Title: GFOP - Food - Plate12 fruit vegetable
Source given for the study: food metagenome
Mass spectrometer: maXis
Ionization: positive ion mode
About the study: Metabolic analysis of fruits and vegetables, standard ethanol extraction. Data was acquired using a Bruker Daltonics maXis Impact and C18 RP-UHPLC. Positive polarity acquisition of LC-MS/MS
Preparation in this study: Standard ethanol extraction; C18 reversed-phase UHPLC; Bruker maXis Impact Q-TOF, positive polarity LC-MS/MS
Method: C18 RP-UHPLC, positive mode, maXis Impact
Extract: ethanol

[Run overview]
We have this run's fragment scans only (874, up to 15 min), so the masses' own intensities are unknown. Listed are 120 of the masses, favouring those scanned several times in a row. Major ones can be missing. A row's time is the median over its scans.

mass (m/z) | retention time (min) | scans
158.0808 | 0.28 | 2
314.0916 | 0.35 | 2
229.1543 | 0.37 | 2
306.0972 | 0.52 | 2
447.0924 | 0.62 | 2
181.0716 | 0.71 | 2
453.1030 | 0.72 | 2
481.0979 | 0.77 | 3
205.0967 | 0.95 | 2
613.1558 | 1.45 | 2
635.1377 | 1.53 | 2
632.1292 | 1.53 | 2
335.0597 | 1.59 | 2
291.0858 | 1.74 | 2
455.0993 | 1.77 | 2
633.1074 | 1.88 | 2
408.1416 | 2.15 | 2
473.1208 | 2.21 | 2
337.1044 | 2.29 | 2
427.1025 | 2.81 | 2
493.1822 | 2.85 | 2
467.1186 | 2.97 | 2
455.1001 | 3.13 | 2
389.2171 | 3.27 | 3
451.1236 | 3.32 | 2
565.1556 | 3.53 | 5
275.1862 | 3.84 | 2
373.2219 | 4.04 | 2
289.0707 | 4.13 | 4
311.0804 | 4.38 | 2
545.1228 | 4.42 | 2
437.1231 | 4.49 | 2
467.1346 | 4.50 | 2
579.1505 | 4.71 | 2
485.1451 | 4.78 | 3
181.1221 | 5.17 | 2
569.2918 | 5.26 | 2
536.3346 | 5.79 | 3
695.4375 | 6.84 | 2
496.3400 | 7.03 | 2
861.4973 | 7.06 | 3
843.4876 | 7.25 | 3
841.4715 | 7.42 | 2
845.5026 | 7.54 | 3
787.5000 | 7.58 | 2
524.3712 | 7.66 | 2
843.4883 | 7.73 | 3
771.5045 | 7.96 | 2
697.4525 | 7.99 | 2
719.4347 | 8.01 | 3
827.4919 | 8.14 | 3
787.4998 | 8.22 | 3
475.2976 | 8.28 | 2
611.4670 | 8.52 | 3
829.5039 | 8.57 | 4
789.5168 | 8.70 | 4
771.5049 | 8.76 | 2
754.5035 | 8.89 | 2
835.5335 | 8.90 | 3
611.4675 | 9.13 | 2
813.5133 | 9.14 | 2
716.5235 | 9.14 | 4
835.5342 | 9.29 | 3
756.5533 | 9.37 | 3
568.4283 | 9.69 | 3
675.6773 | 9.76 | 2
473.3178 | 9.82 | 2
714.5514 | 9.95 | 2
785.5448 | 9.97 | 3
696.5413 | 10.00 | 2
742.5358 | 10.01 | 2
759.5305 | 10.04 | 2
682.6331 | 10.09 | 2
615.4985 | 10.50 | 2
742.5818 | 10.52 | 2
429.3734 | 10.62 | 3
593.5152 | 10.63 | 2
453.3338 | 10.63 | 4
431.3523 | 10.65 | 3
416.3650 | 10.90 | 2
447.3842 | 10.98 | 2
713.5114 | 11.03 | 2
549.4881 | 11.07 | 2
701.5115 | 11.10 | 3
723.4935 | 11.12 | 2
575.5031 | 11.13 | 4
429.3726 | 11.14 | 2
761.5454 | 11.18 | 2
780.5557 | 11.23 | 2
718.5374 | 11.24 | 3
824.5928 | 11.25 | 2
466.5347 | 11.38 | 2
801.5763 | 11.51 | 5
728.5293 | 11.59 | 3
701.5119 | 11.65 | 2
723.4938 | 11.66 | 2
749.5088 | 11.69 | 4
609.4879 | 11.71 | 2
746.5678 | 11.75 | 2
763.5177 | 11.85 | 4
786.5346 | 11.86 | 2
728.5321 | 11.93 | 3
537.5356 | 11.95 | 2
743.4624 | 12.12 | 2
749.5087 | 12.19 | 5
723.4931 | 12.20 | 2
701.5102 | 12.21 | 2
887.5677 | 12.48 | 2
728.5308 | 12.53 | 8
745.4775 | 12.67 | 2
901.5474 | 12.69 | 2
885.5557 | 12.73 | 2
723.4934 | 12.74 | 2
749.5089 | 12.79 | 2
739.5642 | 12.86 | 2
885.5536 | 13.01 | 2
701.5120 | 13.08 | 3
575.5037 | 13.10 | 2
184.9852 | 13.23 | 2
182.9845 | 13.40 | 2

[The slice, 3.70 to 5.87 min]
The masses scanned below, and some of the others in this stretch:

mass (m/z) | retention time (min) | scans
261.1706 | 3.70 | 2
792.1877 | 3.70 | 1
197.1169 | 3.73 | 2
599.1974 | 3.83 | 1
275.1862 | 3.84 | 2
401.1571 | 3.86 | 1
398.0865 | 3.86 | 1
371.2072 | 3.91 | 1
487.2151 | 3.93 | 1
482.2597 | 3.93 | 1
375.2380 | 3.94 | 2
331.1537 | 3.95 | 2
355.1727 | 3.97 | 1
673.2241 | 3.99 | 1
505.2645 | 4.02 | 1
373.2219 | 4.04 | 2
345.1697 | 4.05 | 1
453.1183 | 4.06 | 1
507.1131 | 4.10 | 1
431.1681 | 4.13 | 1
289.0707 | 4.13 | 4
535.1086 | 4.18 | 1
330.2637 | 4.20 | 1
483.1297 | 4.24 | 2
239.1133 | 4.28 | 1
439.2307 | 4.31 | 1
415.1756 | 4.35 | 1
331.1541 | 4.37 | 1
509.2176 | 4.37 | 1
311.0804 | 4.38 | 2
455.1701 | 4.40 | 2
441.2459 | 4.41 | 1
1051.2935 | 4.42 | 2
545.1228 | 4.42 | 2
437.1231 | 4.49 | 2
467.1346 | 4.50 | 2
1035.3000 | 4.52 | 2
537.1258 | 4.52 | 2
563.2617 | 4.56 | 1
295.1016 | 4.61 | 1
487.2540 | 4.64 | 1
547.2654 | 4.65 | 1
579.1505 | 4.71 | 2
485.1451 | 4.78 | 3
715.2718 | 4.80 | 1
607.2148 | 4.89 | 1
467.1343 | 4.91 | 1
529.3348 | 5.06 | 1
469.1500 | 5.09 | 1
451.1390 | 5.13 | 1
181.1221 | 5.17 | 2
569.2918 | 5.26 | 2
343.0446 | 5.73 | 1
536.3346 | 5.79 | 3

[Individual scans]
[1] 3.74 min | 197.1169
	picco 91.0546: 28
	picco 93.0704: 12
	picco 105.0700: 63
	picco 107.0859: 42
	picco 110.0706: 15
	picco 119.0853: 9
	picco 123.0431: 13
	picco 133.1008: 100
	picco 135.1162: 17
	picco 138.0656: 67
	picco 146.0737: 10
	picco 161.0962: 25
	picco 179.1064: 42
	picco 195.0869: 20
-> [M+H]+ of C11H16O3, probably Loliolide, CC1(C)CC(O)CC2(C)OC(=O)C=C12. Estimated probability 0.87.
Peaks: 91.0546 C7H7+; 93.0704 C7H9+; 105.0700 C8H9+ loss of C3H8O3; 107.0859 C8H11+ loss of C3H6O3; 119.0853 C9H11+ loss of C2H6O3; 123.0431 C7H7O2+ loss of C4H10O; 133.1008 C10H13+ loss of CH2O2 + H2O; 135.1162 C10H15+ loss of CH2O3; 161.0962 C11H13O+ loss of 2 H2O; 179.1064 C11H15O2+ loss of H2O
Possible structures for C11H16O3 [M+H]+ (probability): Loliolide, CC1(C)CC(O)CC2(C)OC(=O)C=C12, p=0.87; something else, p=0.13

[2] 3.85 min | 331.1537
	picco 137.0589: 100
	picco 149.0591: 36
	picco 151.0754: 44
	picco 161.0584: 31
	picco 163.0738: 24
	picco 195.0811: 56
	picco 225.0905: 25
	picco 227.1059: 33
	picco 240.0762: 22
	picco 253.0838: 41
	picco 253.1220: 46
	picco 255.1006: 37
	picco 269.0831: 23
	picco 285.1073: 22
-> Tentative composition C19H23O5+. The call may need more than this one scan. Estimated probability 0.67.
Peaks: 137.0589 C8H9O2+; 149.0591 C9H9O2+; 151.0754 C9H11O2+; 161.0584 C10H9O2+; 225.0905 C15H13O2+; 227.1059 C15H15O2+; 253.1220 C17H17O2+ loss of C2H6O3; 255.1006 C16H15O3+ loss of C3H8O2

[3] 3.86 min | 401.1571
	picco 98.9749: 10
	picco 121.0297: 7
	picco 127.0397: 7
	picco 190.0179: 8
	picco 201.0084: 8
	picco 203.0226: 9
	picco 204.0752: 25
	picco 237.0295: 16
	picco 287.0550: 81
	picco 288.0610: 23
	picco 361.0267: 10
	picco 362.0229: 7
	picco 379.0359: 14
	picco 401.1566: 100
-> Tentative composition C20H26NaO7+.

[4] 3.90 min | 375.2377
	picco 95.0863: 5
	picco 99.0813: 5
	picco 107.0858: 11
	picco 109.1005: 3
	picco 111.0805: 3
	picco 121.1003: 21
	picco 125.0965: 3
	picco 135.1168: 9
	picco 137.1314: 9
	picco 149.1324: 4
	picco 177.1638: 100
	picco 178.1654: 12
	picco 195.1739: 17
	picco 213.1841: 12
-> [M+H]+ of C19H34O7; a weak lead is Tsangane L 3-glucoside, CC1=C(CCC(C)O)C(C)(C)CC(OC2OC(CO)C(O)C(O)C2O)C1 or something close to it. Estimated probability 0.65. Class: Prenol lipids.
Peaks: 95.0863 C7H11+; 107.0858 C8H11+; 121.1003 C9H13+; 135.1168 C10H15+; 137.1314 C10H17+; 177.1638 C13H21+; 195.1739 C13H23O+; 213.1841 C13H25O2+
Possible structures for C19H34O7 [M+H]+ (probability): Tsangane L 3-glucoside, CC1=C(CCC(C)O)C(C)(C)CC(OC2OC(CO)C(O)C(O)C2O)C1, p=0.34; CC1=C(CCC(C)OC2OC(CO)C(O)C(O)C2O)C(C)(C)CC(O)C1, p=0.12; something else, p=0.54

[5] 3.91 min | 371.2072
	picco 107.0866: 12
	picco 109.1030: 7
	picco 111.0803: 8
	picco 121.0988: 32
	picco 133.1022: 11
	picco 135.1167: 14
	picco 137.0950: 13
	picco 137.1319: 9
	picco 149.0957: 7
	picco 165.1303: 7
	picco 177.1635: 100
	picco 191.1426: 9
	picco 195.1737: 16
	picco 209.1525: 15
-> Fragments with one fitting formula: 149.0957 C10H13O+, 137.1319 C10H17+, 135.1167 C10H15+, 111.0803 C7H11O+.

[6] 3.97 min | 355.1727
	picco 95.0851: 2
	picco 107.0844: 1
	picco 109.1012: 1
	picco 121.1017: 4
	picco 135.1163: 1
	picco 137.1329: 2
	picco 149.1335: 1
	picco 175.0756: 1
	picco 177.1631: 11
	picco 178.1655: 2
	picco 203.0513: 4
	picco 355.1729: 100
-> Fragments with one fitting formula: 137.1329 C10H17+, 135.1163 C10H15+, 121.1017 C9H13+, 109.1012 C8H13+, 95.0851 C7H11+. Tentative formulas, best first: C16H28NaO7+ 0.47.

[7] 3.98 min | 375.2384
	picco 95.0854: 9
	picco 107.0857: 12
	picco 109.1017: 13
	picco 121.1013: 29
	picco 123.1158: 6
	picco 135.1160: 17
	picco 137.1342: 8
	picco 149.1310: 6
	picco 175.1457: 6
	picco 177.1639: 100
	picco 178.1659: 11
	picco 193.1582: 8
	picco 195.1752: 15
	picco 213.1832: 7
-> [M+H]+ of C19H34O7; a weak lead is Tsangane L 3-glucoside, CC1=C(CCC(C)O)C(C)(C)CC(OC2OC(CO)C(O)C(O)C2O)C1 or something close to it. Estimated probability 0.64. Class: Prenol lipids.
Peaks: 95.0854 C7H11+; 107.0857 C8H11+; 109.1017 C8H13+; 121.1013 C9H13+; 123.1158 C9H15+; 135.1160 C10H15+; 177.1639 C13H21+; 193.1582 C13H21O+
Possible structures for C19H34O7 [M+H]+ (probability): Tsangane L 3-glucoside, CC1=C(CCC(C)O)C(C)(C)CC(OC2OC(CO)C(O)C(O)C2O)C1, p=0.33; CC1=C(CCC(C)OC2OC(CO)C(O)C(O)C2O)C(C)(C)CC(O)C1, p=0.12; something else, p=0.55

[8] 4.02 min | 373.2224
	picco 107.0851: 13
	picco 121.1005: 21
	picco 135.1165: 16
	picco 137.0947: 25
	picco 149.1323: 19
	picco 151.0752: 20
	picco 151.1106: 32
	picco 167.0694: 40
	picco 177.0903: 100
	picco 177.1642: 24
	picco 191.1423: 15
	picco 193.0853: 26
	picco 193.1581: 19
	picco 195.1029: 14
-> C19H33O7+; most likely C19H32O7 as [M+H]+. No structure assigned. Estimated probability 0.90. Class: Fatty Acyls. A better scan would help confirm this.
Peaks: 107.0851 C8H11+; 121.1005 C9H13+; 135.1165 C10H15+; 149.1323 C11H17+; 151.0752 C9H11O2+; 151.1106 C10H15O+; 167.0694 C9H11O3+; 177.0903 C11H13O2+; 177.1642 C13H21+; 191.1423 C13H19O+; 193.0853 C11H13O3+; 193.1581 C13H21O+
Possible structures for C19H32O7 [M+H]+ (probability): CC1=CC(=O)CC(C)(C)C1CCC(C)OC1OC(CO)C(O)C(O)C1O, p=0.11; something else, p=0.89

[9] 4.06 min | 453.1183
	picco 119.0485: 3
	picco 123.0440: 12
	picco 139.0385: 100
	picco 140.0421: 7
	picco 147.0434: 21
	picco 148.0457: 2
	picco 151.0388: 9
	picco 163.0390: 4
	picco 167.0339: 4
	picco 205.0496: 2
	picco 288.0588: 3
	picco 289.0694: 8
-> [M+H]+ of C24H20O9; a weak lead is Epigallocatechin 3-O-p-coumarate, O=C(C=Cc1ccc(O)cc1)OC1Cc2c(O)cc(O)cc2OC1c1cc(O)c(O)c(O)c1 or something close to it. Estimated probability 0.52. Class: Flavonoids.
Peaks: 123.0440 C7H7O2+; 139.0385 C7H7O3+; 147.0434 C9H7O2+; 151.0388 C8H7O3+; 167.0339 C8H7O4+; 289.0694 C15H13O6+
Possible structures for C24H20O9 [M+H]+ (probability): Epigallocatechin 3-O-p-coumarate, O=C(C=Cc1ccc(O)cc1)OC1Cc2c(O)cc(O)cc2OC1c1cc(O)c(O)c(O)c1, p=0.38; something else, p=0.62

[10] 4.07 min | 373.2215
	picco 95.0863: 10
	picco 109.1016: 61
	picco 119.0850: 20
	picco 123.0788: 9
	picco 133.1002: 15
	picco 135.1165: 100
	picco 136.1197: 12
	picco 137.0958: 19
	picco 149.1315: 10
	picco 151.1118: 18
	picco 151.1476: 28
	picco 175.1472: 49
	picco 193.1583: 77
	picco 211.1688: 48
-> C19H33O7+; most likely C19H32O7 as [M+H]+. No structure assigned. Estimated probability 0.98.
Peaks: 95.0863 C7H11+; 109.1016 C8H13+; 119.0850 C9H11+; 133.1002 C10H13+; 135.1165 C10H15+; 137.0958 C9H13O+; 149.1315 C11H17+; 151.1118 C10H15O+; 151.1476 C11H19+; 175.1472 C13H19+; 193.1583 C13H21O+; 211.1688 C13H23O2+
Possible structures for C19H32O7 [M+H]+ (probability): CC1=CC(=O)CC(C)(C)C1CCC(C)OC1OC(CO)C(O)C(O)C1O, p=0.12; something else, p=0.88

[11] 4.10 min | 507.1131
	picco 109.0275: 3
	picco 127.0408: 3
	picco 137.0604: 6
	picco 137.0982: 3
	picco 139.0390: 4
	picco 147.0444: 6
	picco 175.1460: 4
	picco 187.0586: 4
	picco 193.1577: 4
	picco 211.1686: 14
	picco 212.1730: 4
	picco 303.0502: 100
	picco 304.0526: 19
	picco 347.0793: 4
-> [M+H]+ of C23H22O13; a weak lead is Quercetin-3-O-glucosyl-6''-acetate, CC(=O)OCC1OC(Oc2c(-c3ccc(O)c(O)c3)oc3cc(O)cc(O)c3c2=O)C(O)C(O)C1O or something close to it. Estimated probability 0.61. Class: Flavonoids.
Peaks: 139.0390 C7H7O3+; 147.0444 C9H7O2+; 303.0502 C15H11O7+

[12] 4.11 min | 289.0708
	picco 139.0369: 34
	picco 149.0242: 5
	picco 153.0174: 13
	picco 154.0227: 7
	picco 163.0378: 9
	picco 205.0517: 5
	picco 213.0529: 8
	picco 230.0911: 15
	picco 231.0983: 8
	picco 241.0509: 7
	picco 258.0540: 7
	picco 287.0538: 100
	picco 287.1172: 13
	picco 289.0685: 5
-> Ion formula C15H13O6+; adduct and structure open. A better scan would help confirm this.

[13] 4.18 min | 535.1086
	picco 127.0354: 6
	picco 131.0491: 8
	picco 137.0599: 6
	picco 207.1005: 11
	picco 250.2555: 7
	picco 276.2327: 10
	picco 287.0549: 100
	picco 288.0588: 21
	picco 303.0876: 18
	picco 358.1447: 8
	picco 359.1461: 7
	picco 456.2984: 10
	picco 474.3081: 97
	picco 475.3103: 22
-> C24H23O14+; most likely C24H22O14 as [M+H]+. No structure assigned.

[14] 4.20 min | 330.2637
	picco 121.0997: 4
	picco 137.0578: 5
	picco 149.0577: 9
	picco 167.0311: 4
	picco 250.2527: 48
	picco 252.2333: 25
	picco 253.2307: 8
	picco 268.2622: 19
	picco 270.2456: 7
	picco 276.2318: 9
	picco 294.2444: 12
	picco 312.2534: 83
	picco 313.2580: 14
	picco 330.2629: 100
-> Tentative composition C18H36NO4+. The call may need more than this one scan. Estimated probability 0.58.
Peaks: 250.2527 C17H32N+ loss of CH4O4; 268.2622 C17H34NO+ loss of CH2O3; 276.2318 C18H30NO+ loss of 3 H2O; 312.2534 C18H34NO3+ loss of H2O; 330.2629 precursor

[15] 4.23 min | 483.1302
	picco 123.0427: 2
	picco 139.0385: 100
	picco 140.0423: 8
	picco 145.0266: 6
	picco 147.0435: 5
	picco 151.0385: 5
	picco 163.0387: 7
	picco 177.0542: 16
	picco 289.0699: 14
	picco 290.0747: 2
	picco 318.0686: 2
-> [M+H]+ of C25H22O10; a weak lead is Epigallocatechin-3-O-ferulate, COc1cc(C=CC(=O)OC2Cc3c(O)cc(O)cc3OC2c2cc(O)c(O)c(O)c2)ccc1O or something close to it. Estimated probability 0.52.
Peaks: 139.0385 C7H7O3+; 147.0435 C9H7O2+; 151.0385 C8H7O3+; 163.0387 C9H7O3+; 177.0542 C10H9O3+; 289.0699 C15H13O6+
Possible structures for C25H22O10 [M+H]+ (probability): Epigallocatechin-3-O-ferulate, COc1cc(C=CC(=O)OC2Cc3c(O)cc(O)cc3OC2c2cc(O)c(O)c(O)c2)ccc1O, p=0.36; something else, p=0.64

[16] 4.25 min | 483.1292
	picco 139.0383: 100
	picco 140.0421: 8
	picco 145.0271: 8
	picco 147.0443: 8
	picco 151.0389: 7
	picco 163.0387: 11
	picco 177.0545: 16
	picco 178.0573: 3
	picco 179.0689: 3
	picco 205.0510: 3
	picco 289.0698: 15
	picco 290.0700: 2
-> [M+H]+ of C25H22O10; a weak lead is Epigallocatechin-3-O-ferulate, COc1cc(C=CC(=O)OC2Cc3c(O)cc(O)cc3OC2c2cc(O)c(O)c(O)c2)ccc1O or something close to it. Estimated probability 0.52. Class: Flavonoids.
Peaks: 139.0383 C7H7O3+; 147.0443 C9H7O2+; 151.0389 C8H7O3+; 163.0387 C9H7O3+; 177.0545 C10H9O3+; 289.0698 C15H13O6+
Possible structures for C25H22O10 [M+H]+ (probability): Epigallocatechin-3-O-ferulate, COc1cc(C=CC(=O)OC2Cc3c(O)cc(O)cc3OC2c2cc(O)c(O)c(O)c2)ccc1O, p=0.36; something else, p=0.64

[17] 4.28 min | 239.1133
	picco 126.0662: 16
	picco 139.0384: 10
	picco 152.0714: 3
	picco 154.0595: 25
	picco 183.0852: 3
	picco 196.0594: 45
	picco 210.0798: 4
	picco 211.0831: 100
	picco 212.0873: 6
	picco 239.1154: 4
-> [M+H]+ of C10H14N4O3; best candidate, uncertain: 8-Ethoxycaffeine, CCOc1nc2c(c(=O)n(C)c(=O)n2C)n1C. Estimated probability 0.69. Class: Imidazopyrimidines.
Peaks: 126.0662 C5H8N3O+; 139.0384 C7H7O3+; 196.0594 C7H8N4O3+•; 211.0831 C8H11N4O3+ loss of C2H4; 239.1154 precursor
Possible structures for C10H14N4O3 [M+H]+ (probability): 8-Ethoxycaffeine, CCOc1nc2c(c(=O)n(C)c(=O)n2C)n1C, p=0.69; something else, p=0.31

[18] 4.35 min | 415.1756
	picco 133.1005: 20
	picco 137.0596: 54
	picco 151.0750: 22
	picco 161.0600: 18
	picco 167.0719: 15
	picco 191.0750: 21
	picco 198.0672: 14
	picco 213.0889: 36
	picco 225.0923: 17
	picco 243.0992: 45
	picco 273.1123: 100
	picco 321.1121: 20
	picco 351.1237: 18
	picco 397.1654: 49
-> C23H27O7+; most likely C23H26O7 as [M+H]+. No structure assigned. Estimated probability 0.83.
Peaks: 133.1005 C10H13+; 137.0596 C8H9O2+; 151.0750 C9H11O2+; 161.0600 C10H9O2+; 198.0672 C13H10O2+•; 273.1123 C16H17O4+; 321.1121 C20H17O4+; 351.1237 C21H19O5+; 397.1654 C23H25O6+ loss of H2O

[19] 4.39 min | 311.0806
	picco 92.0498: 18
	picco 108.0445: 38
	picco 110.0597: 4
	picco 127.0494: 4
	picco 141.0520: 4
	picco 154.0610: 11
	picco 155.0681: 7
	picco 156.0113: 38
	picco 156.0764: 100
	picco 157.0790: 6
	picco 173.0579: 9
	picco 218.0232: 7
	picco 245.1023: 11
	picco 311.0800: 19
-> [M+H]+ of C12H14N4O4S, probably Sulfadimethoxine, COc1cc(NS(=O)(=O)c2ccc(N)cc2)nc(OC)n1. Estimated probability 0.79.
Peaks: 92.0498 C6H6N+ from *c1ccc(N)cc1; 108.0445 C6H6NO+; 154.0610 C6H8N3O2+ from *Nc1cc(OC)nc(OC)n1; 156.0113 C6H6NO2S+ from *S(=O)(=O)c1ccc(N)cc1; 156.0764 C6H10N3O2+ from *Nc1cc(OC)nc(OC)n1; 218.0232 C6H8N3O4S+ from *S(=O)(=O)Nc1cc(OC)nc(OC)n1; 245.1023 C12H13N4O2+ loss of H2O2S; 311.0800 precursor
Possible structures for C12H14N4O4S [M+H]+ (probability): Sulfadimethoxine, COc1cc(NS(=O)(=O)c2ccc(N)cc2)nc(OC)n1, p=0.79; sulphamoprine, COc1cc(OC)nc(NS(=O)(=O)c2ccc(N)cc2)n1, p=0.09; Sulfadoxine, COc1ncnc(NS(=O)(=O)c2ccc(N)cc2)c1OC, p=0.05; something else, p=0.07

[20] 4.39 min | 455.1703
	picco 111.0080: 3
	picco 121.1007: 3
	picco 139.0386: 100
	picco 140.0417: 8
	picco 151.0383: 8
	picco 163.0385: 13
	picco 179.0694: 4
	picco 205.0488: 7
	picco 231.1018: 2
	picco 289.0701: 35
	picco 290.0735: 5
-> Tentative composition C25H27O8+. Estimated probability 0.76.
Peaks: 139.0386 C7H7O3+; 151.0383 C8H7O3+; 163.0385 C9H7O3+; 205.0488 C11H9O4+; 289.0701 C15H13O6+

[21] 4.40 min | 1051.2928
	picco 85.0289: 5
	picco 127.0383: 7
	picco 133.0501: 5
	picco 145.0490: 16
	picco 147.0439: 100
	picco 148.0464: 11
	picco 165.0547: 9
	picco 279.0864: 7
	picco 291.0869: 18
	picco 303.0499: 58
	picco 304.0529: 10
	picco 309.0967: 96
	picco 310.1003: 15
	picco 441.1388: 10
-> C47H55O27+; most likely C47H54O27 as [M+H]+. No structure assigned. Estimated probability 0.97.
Peaks: 85.0289 C4H5O2+; 127.0383 C6H7O3+; 133.0501 C5H9O4+; 145.0490 C6H9O4+; 147.0439 C9H7O2+; 165.0547 C9H9O3+; 279.0864 C14H15O6+; 291.0869 C15H15O6+; 303.0499 C15H11O7+; 309.0967 C15H17O7+; 441.1388 C20H25O11+
Possible structures for C47H54O27 [M+H]+ (probability): Camelliquercetiside A, CC1OC(OCC2OC(Oc3c(-c4ccc(O)c(O)c4)oc4cc(O)cc(O)c4c3=O)C(OC(=O)C=Cc3ccc(O)cc3)C(OC3OCC(O)C(O)C3O)C2O)C(O)C(OC2OC(CO)C(O)C(O)C2O)C1O, p=0.11; something else, p=0.89

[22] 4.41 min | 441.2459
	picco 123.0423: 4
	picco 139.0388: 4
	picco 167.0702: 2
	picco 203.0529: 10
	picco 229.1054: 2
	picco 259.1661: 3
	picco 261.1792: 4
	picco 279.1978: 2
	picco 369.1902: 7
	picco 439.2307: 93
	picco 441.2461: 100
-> C21H38NaO8+; most likely C21H38O8 as [M+Na]+. No structure assigned.

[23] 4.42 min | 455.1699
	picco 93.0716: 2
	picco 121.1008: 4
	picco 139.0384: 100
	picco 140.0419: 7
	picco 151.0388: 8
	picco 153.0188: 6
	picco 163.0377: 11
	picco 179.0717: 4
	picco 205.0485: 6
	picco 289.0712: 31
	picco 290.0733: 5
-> Tentative composition C25H27O8+. Estimated probability 0.76.
Peaks: 139.0384 C7H7O3+; 151.0388 C8H7O3+; 153.0188 C7H5O4+; 163.0377 C9H7O3+; 205.0485 C11H9O4+; 289.0712 C15H13O6+

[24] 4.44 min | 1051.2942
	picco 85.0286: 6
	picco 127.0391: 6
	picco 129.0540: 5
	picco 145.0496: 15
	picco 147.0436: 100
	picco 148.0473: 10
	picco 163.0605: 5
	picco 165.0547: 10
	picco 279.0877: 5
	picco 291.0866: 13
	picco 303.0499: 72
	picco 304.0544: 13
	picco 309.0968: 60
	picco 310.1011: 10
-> C47H55O27+; most likely C47H54O27 as [M+H]+. No structure assigned. Estimated probability 0.97.
Peaks: 85.0286 C4H5O2+; 127.0391 C6H7O3+; 129.0540 C6H9O3+; 145.0496 C6H9O4+; 147.0436 C9H7O2+; 163.0605 C6H11O5+; 165.0547 C9H9O3+; 291.0866 C15H15O6+; 303.0499 C15H11O7+; 309.0968 C15H17O7+
Possible structures for C47H54O27 [M+H]+ (probability): Camelliquercetiside A, CC1OC(OCC2OC(Oc3c(-c4ccc(O)c(O)c4)oc4cc(O)cc(O)c4c3=O)C(OC(=O)C=Cc3ccc(O)cc3)C(OC3OCC(O)C(O)C3O)C2O)C(O)C(OC2OC(CO)C(O)C(O)C2O)C1O, p=0.11; something else, p=0.89

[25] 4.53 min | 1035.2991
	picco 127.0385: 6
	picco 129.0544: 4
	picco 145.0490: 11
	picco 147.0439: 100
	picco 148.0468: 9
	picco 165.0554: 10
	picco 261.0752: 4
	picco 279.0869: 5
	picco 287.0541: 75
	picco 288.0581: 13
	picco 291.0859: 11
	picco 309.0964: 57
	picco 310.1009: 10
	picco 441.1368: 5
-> [M+H]+ of C47H54O26; a weak lead is CC1OC(OCC2OC(Oc3c(-c4ccc(O)cc4)oc4cc(O)cc(O)c4c3=O)C(OC(=O)C=Cc3ccc(O)cc3)C(OC3OCC(O)C(O)C3O)C2O)C(O)C(OC2OC(CO)C(O)C(O)C2O)C1O or something close to it. Estimated probability 0.53.
Peaks: 127.0385 C6H7O3+; 145.0490 C6H9O4+; 147.0439 C9H7O2+; 279.0869 C14H15O6+; 287.0541 C15H11O6+; 291.0859 C15H15O6+; 309.0964 C15H17O7+; 441.1368 C20H25O11+
Possible structures for C47H54O26 [M+H]+ (probability): CC1OC(OCC2OC(Oc3c(-c4ccc(O)cc4)oc4cc(O)cc(O)c4c3=O)C(OC(=O)C=Cc3ccc(O)cc3)C(OC3OCC(O)C(O)C3O)C2O)C(O)C(OC2OC(CO)C(O)C(O)C2O)C1O, p=0.40; CC1OC(OCC2OC(Oc3c(-c4ccc(O)cc4)oc4cc(O)cc(O)c4c3=O)C(OC(=O)C=Cc3ccc(O)cc3)C(OC3OC(CO)C(O)C(O)C3O)C2O)C(O)C(OC2OCC(O)C(O)C2O)C1O (in silico), p=0.04; something else, p=0.56

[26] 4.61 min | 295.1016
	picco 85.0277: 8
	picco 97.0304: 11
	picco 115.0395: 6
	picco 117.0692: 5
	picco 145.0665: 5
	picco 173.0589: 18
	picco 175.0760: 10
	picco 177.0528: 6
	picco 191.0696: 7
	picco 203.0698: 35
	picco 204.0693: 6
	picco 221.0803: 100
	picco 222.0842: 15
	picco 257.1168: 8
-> Fragments with one fitting formula: 115.0395 C5H7O3+, 85.0277 C4H5O2+.

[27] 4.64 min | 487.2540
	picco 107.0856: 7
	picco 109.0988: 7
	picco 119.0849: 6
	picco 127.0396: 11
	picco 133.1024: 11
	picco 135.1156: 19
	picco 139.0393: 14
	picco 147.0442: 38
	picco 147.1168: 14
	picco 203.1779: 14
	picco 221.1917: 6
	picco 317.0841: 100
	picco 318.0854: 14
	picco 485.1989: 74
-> Fragments with one fitting formula: 147.1168 C11H15+, 139.0393 C7H7O3+, 119.0849 C9H11+, 107.0856 C8H11+.

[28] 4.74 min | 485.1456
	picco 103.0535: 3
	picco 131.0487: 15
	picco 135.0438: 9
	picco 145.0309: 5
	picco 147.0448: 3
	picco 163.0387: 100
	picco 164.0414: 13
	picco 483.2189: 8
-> [M+H]+ of C25H24O10; a weak lead is O=C(C=Cc1ccccc1)OC1CC(O)(C(=O)O)CC(OC(=O)C=Cc2ccc(O)c(O)c2)C1O or something close to it. Estimated probability 0.52.
Peaks: 131.0487 C9H7O+; 135.0438 C8H7O2+; 163.0387 C9H7O3+
Possible structures for C25H24O10 [M+H]+ (probability): O=C(C=Cc1ccccc1)OC1CC(O)(C(=O)O)CC(OC(=O)C=Cc2ccc(O)c(O)c2)C1O, p=0.36; O=C(C=Cc1ccc(O)c(O)c1)OC1CC(O)(C(=O)O)CC(O)C1OC(=O)C=Cc1ccccc1 (in silico), p=0.06; O=C(C=Cc1ccccc1)OC1CC(O)(C(=O)O)CC(O)C1OC(=O)C=Cc1ccc(O)c(O)c1 (in silico), p=0.06; something else, p=0.52

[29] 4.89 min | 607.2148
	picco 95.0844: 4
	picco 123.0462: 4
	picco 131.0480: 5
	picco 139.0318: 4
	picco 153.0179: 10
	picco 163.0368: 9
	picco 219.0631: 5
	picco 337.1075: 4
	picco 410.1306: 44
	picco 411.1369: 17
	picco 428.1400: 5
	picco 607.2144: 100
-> C31H36NaO11+; most likely C31H36O11 as [M+Na]+. No structure assigned. Estimated probability 0.92.
Peaks: 95.0844 C7H11+; 131.0480 C9H7O+; 153.0179 C7H5O4+; 163.0368 C7H8NaO3+; 219.0631 C10H12NaO4+; 337.1075 C20H17O5+; 410.1306 C21H23NaO7+•; 607.2144 precursor
Possible structures for C31H36O11 [M+Na]+ (probability): buddlenol B, COc1cc(C(O)C(CO)Oc2c(OC)cc(C3Oc4c(OC)cc(C=CCO)cc4C3CO)cc2OC)ccc1O, p=0.21; Hedyotol C, COc1cc(C(O)C(CO)Oc2c(OC)cc(C3OCC4C(c5ccc(O)c(OC)c5)OCC34)cc2OC)ccc1O, p=0.11; COc1ccc(C(O)C(CO)Oc2c(OC)cc(C3OCC4C(c5ccc(O)c(OC)c5)OCC34)cc2OC)cc1O, p=0.06; COc1cc(C(O)C(OC)Oc2c(OC)cc(C3OCC4C(c5ccc(O)c(OC)c5)OCC34)cc2OC)ccc1O, p=0.05; something else, p=0.57

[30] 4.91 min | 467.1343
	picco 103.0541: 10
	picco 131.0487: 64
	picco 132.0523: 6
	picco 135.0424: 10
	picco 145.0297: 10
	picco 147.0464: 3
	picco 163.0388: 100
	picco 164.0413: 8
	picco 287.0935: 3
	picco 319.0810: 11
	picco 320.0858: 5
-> [M+H-H2O]+ of C25H24O10; a weak lead is O=C(C=Cc1ccccc1)OC1CC(O)(C(=O)O)CC(OC(=O)C=Cc2ccc(O)c(O)c2)C1O or something close to it. Estimated probability 0.52.
Peaks: 103.0541 C8H7+; 131.0487 C9H7O+; 163.0388 C9H7O3+; 319.0810 C16H15O7+
Possible structures (probability): O=C(C=Cc1ccccc1)OC1CC(O)(C(=O)O)CC(OC(=O)C=Cc2ccc(O)c(O)c2)C1O as [M+H-H2O]+, p=0.36; O=C(C=Cc1ccccc1)OC1CC(O)(C(=O)O)CC(O)C1OC(=O)C=Cc1ccc(O)c(O)c1 as [M+H-H2O]+ (in silico), p=0.06; O=C(C=Cc1ccc(O)c(O)c1)OC1C=C(C(=O)O)CC(OC(=O)C=Cc2ccccc2)C1O as [M+H]+ (in silico), p=0.04; O=C(C=Cc1ccccc1)OC1CC(C(=O)O)=CC(O)C1OC(=O)C=Cc1ccc(O)c(O)c1 as [M+H]+ (in silico), p=0.03; something else, p=0.51

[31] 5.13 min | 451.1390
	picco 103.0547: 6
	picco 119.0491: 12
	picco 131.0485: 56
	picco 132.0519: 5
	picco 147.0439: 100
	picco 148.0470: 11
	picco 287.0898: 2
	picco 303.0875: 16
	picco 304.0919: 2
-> C25H23O8+; most likely C25H22O8 as [M+H]+. No structure assigned. Estimated probability 0.74.
Peaks: 103.0547 C8H7+; 119.0491 C8H7O+; 131.0485 C9H7O+; 147.0439 C9H7O2+

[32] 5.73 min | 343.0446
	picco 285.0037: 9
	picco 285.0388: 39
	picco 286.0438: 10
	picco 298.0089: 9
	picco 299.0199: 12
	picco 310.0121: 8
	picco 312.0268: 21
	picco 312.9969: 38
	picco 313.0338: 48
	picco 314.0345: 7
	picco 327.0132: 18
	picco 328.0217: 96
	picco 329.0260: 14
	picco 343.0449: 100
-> [M+H]+ of C17H10O8; best candidate, uncertain: COc1cc2c(=O)oc3c4c(cc5c(=O)oc(c1OC)c2c35)OCO4. Estimated probability 0.51.
Peaks: 285.0388 C15H9O6+ loss of C2H2O2; 313.0338 C16H9O7+ loss of CH2O; 343.0449 precursor
Possible structures for C17H10O8 [M+H]+ (probability): COc1cc2c(=O)oc3c4c(cc5c(=O)oc(c1OC)c2c35)OCO4, p=0.51; something else, p=0.49

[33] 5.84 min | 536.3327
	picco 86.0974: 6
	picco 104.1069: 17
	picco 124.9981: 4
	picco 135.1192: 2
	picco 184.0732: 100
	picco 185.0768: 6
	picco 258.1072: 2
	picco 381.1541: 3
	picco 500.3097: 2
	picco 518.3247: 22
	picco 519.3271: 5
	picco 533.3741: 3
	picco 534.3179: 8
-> C26H51NO8P+; most likely C26H50NO8P as [M+H]+. No structure assigned. Estimated probability 0.79. Class: Glycerophospholipids.
Peaks: 104.1069 C5H14NO+; 184.0732 C5H15NO4P+; 518.3247 C26H49NO7P+ loss of H2O

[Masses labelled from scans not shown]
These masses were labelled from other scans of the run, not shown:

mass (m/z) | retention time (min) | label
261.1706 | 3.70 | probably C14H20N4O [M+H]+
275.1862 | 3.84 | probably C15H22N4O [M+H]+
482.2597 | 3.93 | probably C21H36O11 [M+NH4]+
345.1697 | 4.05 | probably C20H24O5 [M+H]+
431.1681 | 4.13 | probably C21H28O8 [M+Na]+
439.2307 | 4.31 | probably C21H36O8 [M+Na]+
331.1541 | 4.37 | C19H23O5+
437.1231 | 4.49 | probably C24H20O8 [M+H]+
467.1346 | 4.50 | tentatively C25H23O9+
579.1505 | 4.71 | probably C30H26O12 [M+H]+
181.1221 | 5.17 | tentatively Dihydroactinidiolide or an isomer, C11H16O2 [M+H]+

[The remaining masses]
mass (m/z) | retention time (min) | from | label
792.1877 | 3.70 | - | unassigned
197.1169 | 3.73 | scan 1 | likely Loliolide, C11H16O3 [M+H]+
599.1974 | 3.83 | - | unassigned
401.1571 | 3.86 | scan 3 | tentatively C20H26NaO7+
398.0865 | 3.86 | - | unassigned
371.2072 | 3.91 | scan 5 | unassigned
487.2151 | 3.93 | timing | probably [M+Na]+ of the molecule that gives 482.2597 (C21H36O11)
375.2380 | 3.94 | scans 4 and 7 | tentatively Tsangane L 3-glucoside or an isomer, C19H34O7 [M+H]+
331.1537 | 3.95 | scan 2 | tentatively C19H23O5+
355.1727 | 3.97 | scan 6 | unassigned
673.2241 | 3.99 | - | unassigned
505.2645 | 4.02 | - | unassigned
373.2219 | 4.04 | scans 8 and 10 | probably C19H32O7 [M+H]+
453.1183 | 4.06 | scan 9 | tentatively Epigallocatechin 3-O-p-coumarate or an isomer, C24H20O9 [M+H]+
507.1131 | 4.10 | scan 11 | tentatively Quercetin-3-O-glucosyl-6''-acetate or an isomer, C23H22O13 [M+H]+
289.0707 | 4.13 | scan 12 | probably C15H13O6+
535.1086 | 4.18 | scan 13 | probably C24H22O14 [M+H]+
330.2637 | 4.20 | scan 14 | tentatively C18H36NO4+
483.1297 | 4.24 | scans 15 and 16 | tentatively Epigallocatechin-3-O-ferulate or an isomer, C25H22O10 [M+H]+
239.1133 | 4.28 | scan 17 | tentatively 8-Ethoxycaffeine, C10H14N4O3 [M+H]+
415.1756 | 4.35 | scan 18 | probably C23H26O7 [M+H]+
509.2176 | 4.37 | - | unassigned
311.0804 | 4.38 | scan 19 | likely Sulfadimethoxine, C12H14N4O4S [M+H]+, often an added standard
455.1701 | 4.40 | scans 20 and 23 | tentatively C25H27O8+
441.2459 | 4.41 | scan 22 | probably C21H38O8 [M+Na]+
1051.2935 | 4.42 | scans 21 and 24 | probably C47H54O27 [M+H]+
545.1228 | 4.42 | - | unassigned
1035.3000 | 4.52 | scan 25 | tentatively CC1OC(OCC2OC(Oc3c(-c4ccc(O)cc4)oc4cc(O)cc(O)c4c3=O)C(OC(=O)C=Cc3ccc(O)cc3)C(OC3OCC(O)C(O)C3O)C2O)C(O)C(OC2OC(CO)C(O)C(O)C2O)C1O or an isomer, C47H54O26 [M+H]+
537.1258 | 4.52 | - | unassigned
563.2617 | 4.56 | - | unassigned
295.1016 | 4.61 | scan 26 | unassigned
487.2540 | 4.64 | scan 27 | unassigned
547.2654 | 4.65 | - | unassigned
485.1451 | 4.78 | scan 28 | tentatively O=C(C=Cc1ccccc1)OC1CC(O)(C(=O)O)CC(OC(=O)C=Cc2ccc(O)c(O)c2)C1O or an isomer, C25H24O10 [M+H]+
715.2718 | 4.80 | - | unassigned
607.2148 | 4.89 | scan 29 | probably C31H36O11 [M+Na]+
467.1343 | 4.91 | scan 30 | tentatively O=C(C=Cc1ccccc1)OC1CC(O)(C(=O)O)CC(OC(=O)C=Cc2ccc(O)c(O)c2)C1O or an isomer, C25H24O10 [M+H-H2O]+
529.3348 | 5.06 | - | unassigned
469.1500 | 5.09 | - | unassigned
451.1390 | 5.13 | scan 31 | probably C25H22O8 [M+H]+
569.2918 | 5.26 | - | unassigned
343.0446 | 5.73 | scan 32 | tentatively COc1cc2c(=O)oc3c4c(cc5c(=O)oc(c1OC)c2c35)OCO4, C17H10O8 [M+H]+
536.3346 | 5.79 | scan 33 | probably C26H50NO8P [M+H]+

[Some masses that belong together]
- At 3.93 min, 2 masses probably come from one molecule, C21H36O11: 482.2597 [M+NH4]+ and 487.2151 [M+Na]+.